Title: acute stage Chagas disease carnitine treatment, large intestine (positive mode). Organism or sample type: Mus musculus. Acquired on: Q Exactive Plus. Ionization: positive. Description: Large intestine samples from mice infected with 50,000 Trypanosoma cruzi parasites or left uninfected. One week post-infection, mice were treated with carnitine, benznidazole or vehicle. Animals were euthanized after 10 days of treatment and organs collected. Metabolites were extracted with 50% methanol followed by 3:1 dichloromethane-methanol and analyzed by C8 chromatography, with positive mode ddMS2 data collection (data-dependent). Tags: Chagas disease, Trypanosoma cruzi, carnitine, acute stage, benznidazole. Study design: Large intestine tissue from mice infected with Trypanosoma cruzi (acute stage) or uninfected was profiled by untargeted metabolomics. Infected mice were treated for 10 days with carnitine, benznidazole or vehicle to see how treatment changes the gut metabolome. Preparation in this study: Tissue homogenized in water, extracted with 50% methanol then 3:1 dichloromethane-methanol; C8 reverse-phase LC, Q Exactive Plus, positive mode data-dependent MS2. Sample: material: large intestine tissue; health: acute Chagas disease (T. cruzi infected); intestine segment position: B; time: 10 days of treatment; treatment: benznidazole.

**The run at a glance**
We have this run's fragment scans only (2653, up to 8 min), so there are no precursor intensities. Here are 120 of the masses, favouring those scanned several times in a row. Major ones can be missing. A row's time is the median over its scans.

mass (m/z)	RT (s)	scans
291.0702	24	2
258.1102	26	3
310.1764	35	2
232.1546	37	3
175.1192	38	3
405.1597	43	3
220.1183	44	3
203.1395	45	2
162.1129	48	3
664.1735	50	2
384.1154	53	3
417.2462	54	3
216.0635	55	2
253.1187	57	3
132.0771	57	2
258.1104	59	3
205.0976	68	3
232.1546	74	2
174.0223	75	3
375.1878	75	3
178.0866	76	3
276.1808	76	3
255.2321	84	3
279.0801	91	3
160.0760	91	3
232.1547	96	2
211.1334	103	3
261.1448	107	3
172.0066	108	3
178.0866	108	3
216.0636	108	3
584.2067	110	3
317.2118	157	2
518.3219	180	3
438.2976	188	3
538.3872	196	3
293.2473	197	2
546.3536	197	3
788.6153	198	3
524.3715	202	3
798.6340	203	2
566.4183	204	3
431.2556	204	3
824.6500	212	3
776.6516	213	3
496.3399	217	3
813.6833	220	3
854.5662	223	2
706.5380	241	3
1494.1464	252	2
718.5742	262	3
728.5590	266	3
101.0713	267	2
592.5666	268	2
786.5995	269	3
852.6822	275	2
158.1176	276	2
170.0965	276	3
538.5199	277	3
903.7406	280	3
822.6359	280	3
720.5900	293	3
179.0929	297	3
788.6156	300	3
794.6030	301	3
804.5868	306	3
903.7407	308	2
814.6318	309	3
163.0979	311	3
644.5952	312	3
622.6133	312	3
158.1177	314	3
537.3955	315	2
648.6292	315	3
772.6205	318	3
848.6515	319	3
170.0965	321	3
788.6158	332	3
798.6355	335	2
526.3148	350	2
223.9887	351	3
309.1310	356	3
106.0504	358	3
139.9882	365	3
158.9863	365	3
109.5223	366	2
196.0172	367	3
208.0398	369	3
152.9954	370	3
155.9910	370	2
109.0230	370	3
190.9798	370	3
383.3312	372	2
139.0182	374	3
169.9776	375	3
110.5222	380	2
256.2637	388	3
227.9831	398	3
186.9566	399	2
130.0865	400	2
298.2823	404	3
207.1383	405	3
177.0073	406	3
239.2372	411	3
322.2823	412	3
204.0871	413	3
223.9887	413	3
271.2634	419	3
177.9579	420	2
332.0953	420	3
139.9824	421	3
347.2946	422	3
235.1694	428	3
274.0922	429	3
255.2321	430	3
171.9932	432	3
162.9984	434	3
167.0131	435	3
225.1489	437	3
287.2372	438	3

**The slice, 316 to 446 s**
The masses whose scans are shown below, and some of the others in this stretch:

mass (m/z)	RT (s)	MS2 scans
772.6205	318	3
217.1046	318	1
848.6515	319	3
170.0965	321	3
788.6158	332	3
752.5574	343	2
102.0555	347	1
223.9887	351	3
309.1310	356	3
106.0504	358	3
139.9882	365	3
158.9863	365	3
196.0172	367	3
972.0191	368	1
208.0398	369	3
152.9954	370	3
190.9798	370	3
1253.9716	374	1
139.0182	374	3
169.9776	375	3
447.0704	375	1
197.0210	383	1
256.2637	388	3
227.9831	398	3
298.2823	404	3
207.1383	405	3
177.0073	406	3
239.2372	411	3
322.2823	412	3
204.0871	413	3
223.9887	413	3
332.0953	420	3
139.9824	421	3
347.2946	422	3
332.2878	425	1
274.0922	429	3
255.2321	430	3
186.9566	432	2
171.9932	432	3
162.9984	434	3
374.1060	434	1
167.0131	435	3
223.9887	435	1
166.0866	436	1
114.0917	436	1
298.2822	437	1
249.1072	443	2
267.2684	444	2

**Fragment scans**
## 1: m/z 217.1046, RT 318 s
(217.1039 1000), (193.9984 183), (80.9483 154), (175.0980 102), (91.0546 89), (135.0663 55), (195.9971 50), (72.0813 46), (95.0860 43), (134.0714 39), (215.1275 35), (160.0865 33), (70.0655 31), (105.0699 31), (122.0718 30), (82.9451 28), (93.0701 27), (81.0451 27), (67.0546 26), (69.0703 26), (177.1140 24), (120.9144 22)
By mass alone: 134.0714 C7H8N3+, 105.0699 C8H9+, 93.0701 C7H9+, 91.0546 C7H7+, 81.0451 C4H5N2+, 72.0813 C4H10N+, 70.0655 C4H8N+, 67.0546 C5H7+.

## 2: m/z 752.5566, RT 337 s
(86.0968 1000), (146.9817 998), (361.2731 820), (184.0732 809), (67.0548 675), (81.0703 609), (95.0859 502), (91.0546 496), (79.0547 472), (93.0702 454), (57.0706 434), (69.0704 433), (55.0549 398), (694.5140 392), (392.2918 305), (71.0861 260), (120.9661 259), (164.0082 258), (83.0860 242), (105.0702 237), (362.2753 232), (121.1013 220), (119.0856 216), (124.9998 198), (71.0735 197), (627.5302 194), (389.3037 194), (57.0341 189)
Best ion formula, uncertain: C43H79NO7P+. This scan alone may not settle the call.
Annotated peaks:
  392.2918 C20H43NO4P+
  361.2731 C23H37O3+
  184.0732 C5H15NO4P+
  124.9998 C2H6O4P+
  121.1013 C9H13+
  119.0856 C9H11+
  105.0702 C8H9+
  95.0859 C7H11+
  93.0702 C7H9+
  91.0546 C7H7+
  86.0968 C5H12N+
  83.0860 C6H11+
  81.0703 C6H9+
  79.0547 C6H7+
  71.0861 C5H11+
  69.0704 C5H9+
  67.0548 C5H7+
  57.0706 C4H9+
  57.0341 C3H5O+
  55.0549 C4H7+

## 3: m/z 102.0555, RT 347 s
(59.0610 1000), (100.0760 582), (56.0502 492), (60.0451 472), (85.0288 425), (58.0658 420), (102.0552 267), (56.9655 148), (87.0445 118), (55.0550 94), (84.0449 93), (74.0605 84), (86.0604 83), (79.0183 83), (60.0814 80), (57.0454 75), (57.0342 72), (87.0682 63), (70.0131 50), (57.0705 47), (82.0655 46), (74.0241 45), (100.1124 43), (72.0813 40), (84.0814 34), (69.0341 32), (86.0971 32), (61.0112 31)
Ion C4H8NO2+, likely [M+H]+ of C4H7NO2; structure open.

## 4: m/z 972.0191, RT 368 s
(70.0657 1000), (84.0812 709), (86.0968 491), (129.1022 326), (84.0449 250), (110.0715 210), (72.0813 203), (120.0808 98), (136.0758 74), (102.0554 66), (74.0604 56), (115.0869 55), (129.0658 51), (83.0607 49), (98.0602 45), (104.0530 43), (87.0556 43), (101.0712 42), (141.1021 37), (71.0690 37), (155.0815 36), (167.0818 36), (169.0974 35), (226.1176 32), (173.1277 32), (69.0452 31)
By mass alone: 129.0658 C5H9N2O2+, 120.0808 C8H10N+, 115.0869 C5H11N2O+, 110.0715 C5H8N3+, 102.0554 C4H8NO2+, 86.0968 C5H12N+, 84.0812 C5H10N+, 84.0449 C4H6NO+, 74.0604 C3H8NO+, 72.0813 C4H10N+, 70.0657 C4H8N+.

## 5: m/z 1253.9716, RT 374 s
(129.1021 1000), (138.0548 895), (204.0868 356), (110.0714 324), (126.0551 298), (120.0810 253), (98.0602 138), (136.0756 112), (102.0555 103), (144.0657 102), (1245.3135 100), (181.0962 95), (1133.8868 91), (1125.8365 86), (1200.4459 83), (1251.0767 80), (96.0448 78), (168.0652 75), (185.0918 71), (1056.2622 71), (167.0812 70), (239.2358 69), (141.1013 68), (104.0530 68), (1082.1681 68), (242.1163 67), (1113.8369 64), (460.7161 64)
By mass alone: 144.0657 C6H10NO3+, 120.0810 C8H10N+, 110.0714 C5H8N3+, 102.0555 C4H8NO2+, 98.0602 C5H8NO+, 96.0448 C5H6NO+.

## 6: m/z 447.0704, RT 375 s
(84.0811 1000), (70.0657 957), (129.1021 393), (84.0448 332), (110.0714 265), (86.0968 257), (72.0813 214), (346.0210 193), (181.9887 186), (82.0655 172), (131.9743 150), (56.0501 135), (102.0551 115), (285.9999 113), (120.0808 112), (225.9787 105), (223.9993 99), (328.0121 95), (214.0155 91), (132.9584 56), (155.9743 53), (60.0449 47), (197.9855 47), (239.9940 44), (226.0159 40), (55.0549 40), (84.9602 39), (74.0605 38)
By mass alone: 120.0808 C8H10N+, 110.0714 C5H8N3+, 102.0551 C4H8NO2+, 86.0968 C5H12N+, 84.0811 C5H10N+, 84.0448 C4H6NO+, 82.0655 C5H8N+, 72.0813 C4H10N+, 70.0657 C4H8N+, 56.0501 C3H6N+.

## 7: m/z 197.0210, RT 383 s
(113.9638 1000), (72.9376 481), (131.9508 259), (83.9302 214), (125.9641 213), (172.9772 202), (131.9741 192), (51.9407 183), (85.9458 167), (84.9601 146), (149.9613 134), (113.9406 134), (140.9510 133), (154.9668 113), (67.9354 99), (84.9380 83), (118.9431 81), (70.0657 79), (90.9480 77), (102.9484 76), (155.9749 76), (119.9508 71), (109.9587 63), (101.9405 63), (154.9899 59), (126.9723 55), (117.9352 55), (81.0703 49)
Reads as inorganic or metal-containing ion.

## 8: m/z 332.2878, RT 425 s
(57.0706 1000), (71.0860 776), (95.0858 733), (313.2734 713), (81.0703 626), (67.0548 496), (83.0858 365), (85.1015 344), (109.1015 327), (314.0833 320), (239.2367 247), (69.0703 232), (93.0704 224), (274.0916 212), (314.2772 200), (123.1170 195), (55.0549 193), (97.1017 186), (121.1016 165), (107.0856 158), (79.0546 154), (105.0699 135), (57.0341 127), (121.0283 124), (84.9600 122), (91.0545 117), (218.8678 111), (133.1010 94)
Best ion formula, uncertain: C19H39O4+. The selected precursor is its M+1 isotope peak.

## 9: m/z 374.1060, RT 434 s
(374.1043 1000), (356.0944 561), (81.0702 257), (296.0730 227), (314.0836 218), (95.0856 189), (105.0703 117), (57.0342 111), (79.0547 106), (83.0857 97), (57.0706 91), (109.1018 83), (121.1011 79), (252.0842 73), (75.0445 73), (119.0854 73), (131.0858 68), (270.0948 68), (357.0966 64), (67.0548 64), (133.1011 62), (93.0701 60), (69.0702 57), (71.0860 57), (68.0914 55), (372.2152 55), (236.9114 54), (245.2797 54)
Best ion formula, uncertain: C13H21NNaO10+.
Annotated peaks:
  374.1043 C13H21NNaO10+ precursor
  356.0944 C13H19NNaO9+ (H2O lost)
  314.0836 C11H17NNaO8+ (C2H4O2 lost)
  270.0948 C10H17NNaO6+ (C3H4O4 lost)
  252.0842 C10H15NNaO5+ (C3H6O5 lost)
  133.1011 C10H13+
  131.0858 C10H11+
  121.1011 C9H13+
  119.0854 C9H11+
  109.1018 C8H13+
  105.0703 C8H9+
  95.0856 C7H11+
  93.0701 C7H9+
  83.0857 C6H11+
  81.0702 C6H9+
  79.0547 C6H7+
  75.0445 C3H7O2+
  71.0860 C5H11+
  69.0702 C5H9+
  67.0548 C5H7+
  57.0706 C4H9+
  57.0342 C3H5O+
Ranked candidates for C13H21NO10 [M+Na]+:
  N-Acetyl-9-O-acetylneuraminic acid, CC(=O)NC1C(O)CC(O)(C(=O)O)OC1C(O)C(O)COC(C)=O 0.27
  CC(=O)NC1C(OC(C)=O)CC(O)(C(=O)O)OC1C(O)C(O)CO 0.06
  7-O-Acetyl-N-acetylneuraminic acid, CC(=O)NC1C(O)CC(O)(C(=O)O)OC1C(OC(C)=O)C(O)CO 0.06
  CC(=O)NC1C(O)CC(O)(C(=O)O)OC1C(O)C(CO)OC(C)=O 0.03
  other 0.58

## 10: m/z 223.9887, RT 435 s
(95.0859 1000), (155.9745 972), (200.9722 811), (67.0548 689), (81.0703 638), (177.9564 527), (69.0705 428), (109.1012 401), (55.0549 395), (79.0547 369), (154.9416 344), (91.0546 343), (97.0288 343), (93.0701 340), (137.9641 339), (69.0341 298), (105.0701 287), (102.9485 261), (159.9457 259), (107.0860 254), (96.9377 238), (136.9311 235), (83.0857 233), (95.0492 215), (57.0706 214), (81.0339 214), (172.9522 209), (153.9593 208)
Reads as inorganic or metal-containing ion. This scan alone may not settle the call.

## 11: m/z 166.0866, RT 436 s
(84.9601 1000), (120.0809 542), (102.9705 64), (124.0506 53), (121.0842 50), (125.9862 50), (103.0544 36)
Ion C9H12NO2+, likely [M+H]+ of C9H11NO2; structure open. Much of the strong signal is not assigned to this ion.

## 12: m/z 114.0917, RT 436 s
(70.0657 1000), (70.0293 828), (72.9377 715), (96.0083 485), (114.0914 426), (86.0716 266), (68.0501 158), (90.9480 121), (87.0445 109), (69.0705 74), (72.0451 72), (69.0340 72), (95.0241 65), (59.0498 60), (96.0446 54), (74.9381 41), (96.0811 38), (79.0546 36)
Ion C6H12NO+, likely [M+H]+ of C6H11NO; structure open.
Annotated peaks:
  114.0914 C6H12NO+ precursor
  72.0451 C3H6NO+ (C3H6 lost)
  70.0657 C4H8N+ (C2H4O lost)
  70.0293 C3H4NO+ (C3H8 lost)
  69.0705 C5H9+ (CH3NO lost)
  69.0340 C4H5O+ (C2H7N lost)
  68.0501 C4H6N+ (C2H6O lost)
  59.0498 C3H7O+ (C3H5N lost)
Ranked candidates:
  Aminocaproic acid, NCCCCCC(=O)O as [M+H-H2O]+ 0.07
  2,4,5-trimethyl-2,5-dihydro-1,3-oxazole, CC1=NC(C)OC1C as [M+H]+ 0.04
  2-[[(1E)-buta-1,3-dienyl]amino]ethanol, C=CC=CNCCO as [M+H]+ 0.03
  other 0.86

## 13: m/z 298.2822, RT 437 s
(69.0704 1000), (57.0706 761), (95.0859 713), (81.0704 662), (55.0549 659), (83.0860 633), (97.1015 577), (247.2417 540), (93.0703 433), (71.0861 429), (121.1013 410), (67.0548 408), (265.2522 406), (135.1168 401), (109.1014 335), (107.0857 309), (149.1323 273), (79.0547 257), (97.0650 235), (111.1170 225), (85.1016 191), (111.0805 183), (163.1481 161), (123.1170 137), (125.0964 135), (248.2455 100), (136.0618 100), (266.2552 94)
Best ion formula, uncertain: C19H37O2+. The selected precursor is its M+1 isotope peak.

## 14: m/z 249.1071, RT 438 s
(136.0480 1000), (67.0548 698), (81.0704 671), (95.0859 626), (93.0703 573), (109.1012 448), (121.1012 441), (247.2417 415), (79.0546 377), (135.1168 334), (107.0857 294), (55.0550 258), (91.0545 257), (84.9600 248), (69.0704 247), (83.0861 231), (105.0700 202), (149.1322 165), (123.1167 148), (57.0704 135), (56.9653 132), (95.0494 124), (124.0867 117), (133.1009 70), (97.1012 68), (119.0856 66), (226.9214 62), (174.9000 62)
[2M+Na]+ of C4H7N3O; best candidate, uncertain: Creatinine, CN1CC(=O)NC1=N. Another ion of the same compound would help confirm this.
Annotated peaks:
  136.0480 C4H7N3NaO+ (C4H7N3O lost)
  124.0867 C6H10N3+ (C2H4N3NaO2 lost)
  57.0704 C4H9+ (C4H5N6NaO2 lost)
  55.0550 C4H7+ (C4H7N6NaO2 lost)

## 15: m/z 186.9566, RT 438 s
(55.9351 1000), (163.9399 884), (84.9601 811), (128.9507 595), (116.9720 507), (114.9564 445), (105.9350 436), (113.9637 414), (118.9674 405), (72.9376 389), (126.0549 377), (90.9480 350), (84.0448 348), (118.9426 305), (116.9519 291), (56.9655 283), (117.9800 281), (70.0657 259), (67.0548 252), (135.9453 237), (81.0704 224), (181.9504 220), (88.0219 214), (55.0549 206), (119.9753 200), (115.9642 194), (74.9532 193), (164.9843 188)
Reads as inorganic or metal-containing ion.

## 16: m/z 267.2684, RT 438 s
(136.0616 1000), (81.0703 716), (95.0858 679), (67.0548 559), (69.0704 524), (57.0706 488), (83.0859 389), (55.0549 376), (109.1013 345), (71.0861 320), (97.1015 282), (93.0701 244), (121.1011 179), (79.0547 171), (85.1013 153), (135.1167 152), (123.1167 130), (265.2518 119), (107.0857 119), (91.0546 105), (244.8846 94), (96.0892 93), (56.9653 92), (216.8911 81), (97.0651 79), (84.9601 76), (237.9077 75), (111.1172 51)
The ion is C18H35O+.
Annotated peaks:
  135.1167 C10H15+
  123.1167 C9H15+ (C9H20O lost)
  121.1011 C9H13+
  111.1172 C8H15+ (C10H20O lost)
  109.1013 C8H13+ (C10H22O lost)
  107.0857 C8H11+
  97.1015 C7H13+ (C11H22O lost)
  97.0651 C6H9O+ (C12H26 lost)
  95.0858 C7H11+ (C11H24O lost)
  93.0701 C7H9+
  85.1013 C6H13+ (C12H22O lost)
  83.0859 C6H11+ (C12H24O lost)
  81.0703 C6H9+ (C12H26O lost)
  79.0547 C6H7+
  71.0861 C5H11+ (C13H24O lost)
  69.0704 C5H9+ (C13H26O lost)
  67.0548 C5H7+
  57.0706 C4H9+
  55.0549 C4H7+

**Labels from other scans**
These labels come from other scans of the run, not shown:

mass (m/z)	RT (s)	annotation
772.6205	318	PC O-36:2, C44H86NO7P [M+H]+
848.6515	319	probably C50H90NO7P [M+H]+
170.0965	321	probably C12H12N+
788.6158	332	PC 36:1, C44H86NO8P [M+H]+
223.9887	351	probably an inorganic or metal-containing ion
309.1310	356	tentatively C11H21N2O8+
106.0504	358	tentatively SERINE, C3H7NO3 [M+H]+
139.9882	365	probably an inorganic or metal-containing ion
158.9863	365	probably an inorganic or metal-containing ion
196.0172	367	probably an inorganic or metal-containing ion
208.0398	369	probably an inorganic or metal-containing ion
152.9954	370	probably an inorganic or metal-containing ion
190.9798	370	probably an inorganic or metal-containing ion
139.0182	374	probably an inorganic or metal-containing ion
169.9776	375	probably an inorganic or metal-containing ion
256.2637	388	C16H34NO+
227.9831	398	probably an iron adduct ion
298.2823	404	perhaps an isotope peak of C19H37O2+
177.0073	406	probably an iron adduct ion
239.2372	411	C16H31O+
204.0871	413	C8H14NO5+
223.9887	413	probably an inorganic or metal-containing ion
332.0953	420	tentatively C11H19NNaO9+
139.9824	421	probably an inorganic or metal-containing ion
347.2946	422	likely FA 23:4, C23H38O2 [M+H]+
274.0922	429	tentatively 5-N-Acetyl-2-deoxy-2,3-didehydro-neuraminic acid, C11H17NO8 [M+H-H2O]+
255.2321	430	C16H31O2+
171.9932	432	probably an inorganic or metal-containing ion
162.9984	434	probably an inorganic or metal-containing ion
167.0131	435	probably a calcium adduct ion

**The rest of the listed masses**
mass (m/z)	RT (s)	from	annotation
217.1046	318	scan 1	unassigned
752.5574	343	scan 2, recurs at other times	tentatively C43H79NO7P+ (perhaps background, or a peak's tail)
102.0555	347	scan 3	probably C4H7NO2 [M+H]+
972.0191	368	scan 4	unassigned
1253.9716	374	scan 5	unassigned
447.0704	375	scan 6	unassigned
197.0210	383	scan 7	probably an inorganic or metal-containing ion
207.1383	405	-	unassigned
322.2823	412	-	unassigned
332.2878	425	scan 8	perhaps an isotope peak of C19H39O4+
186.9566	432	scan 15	probably an inorganic or metal-containing ion
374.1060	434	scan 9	tentatively C13H21NNaO10+
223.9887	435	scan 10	probably an inorganic or metal-containing ion
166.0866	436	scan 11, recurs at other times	probably C9H11NO2 [M+H]+ (the spectrum may be mixed) (perhaps background, or a peak's tail)
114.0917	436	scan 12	probably C6H11NO [M+H]+
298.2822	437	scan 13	perhaps an isotope peak of C19H37O2+
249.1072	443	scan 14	tentatively Creatinine, C4H7N3O [2M+Na]+
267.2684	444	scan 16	C18H35O+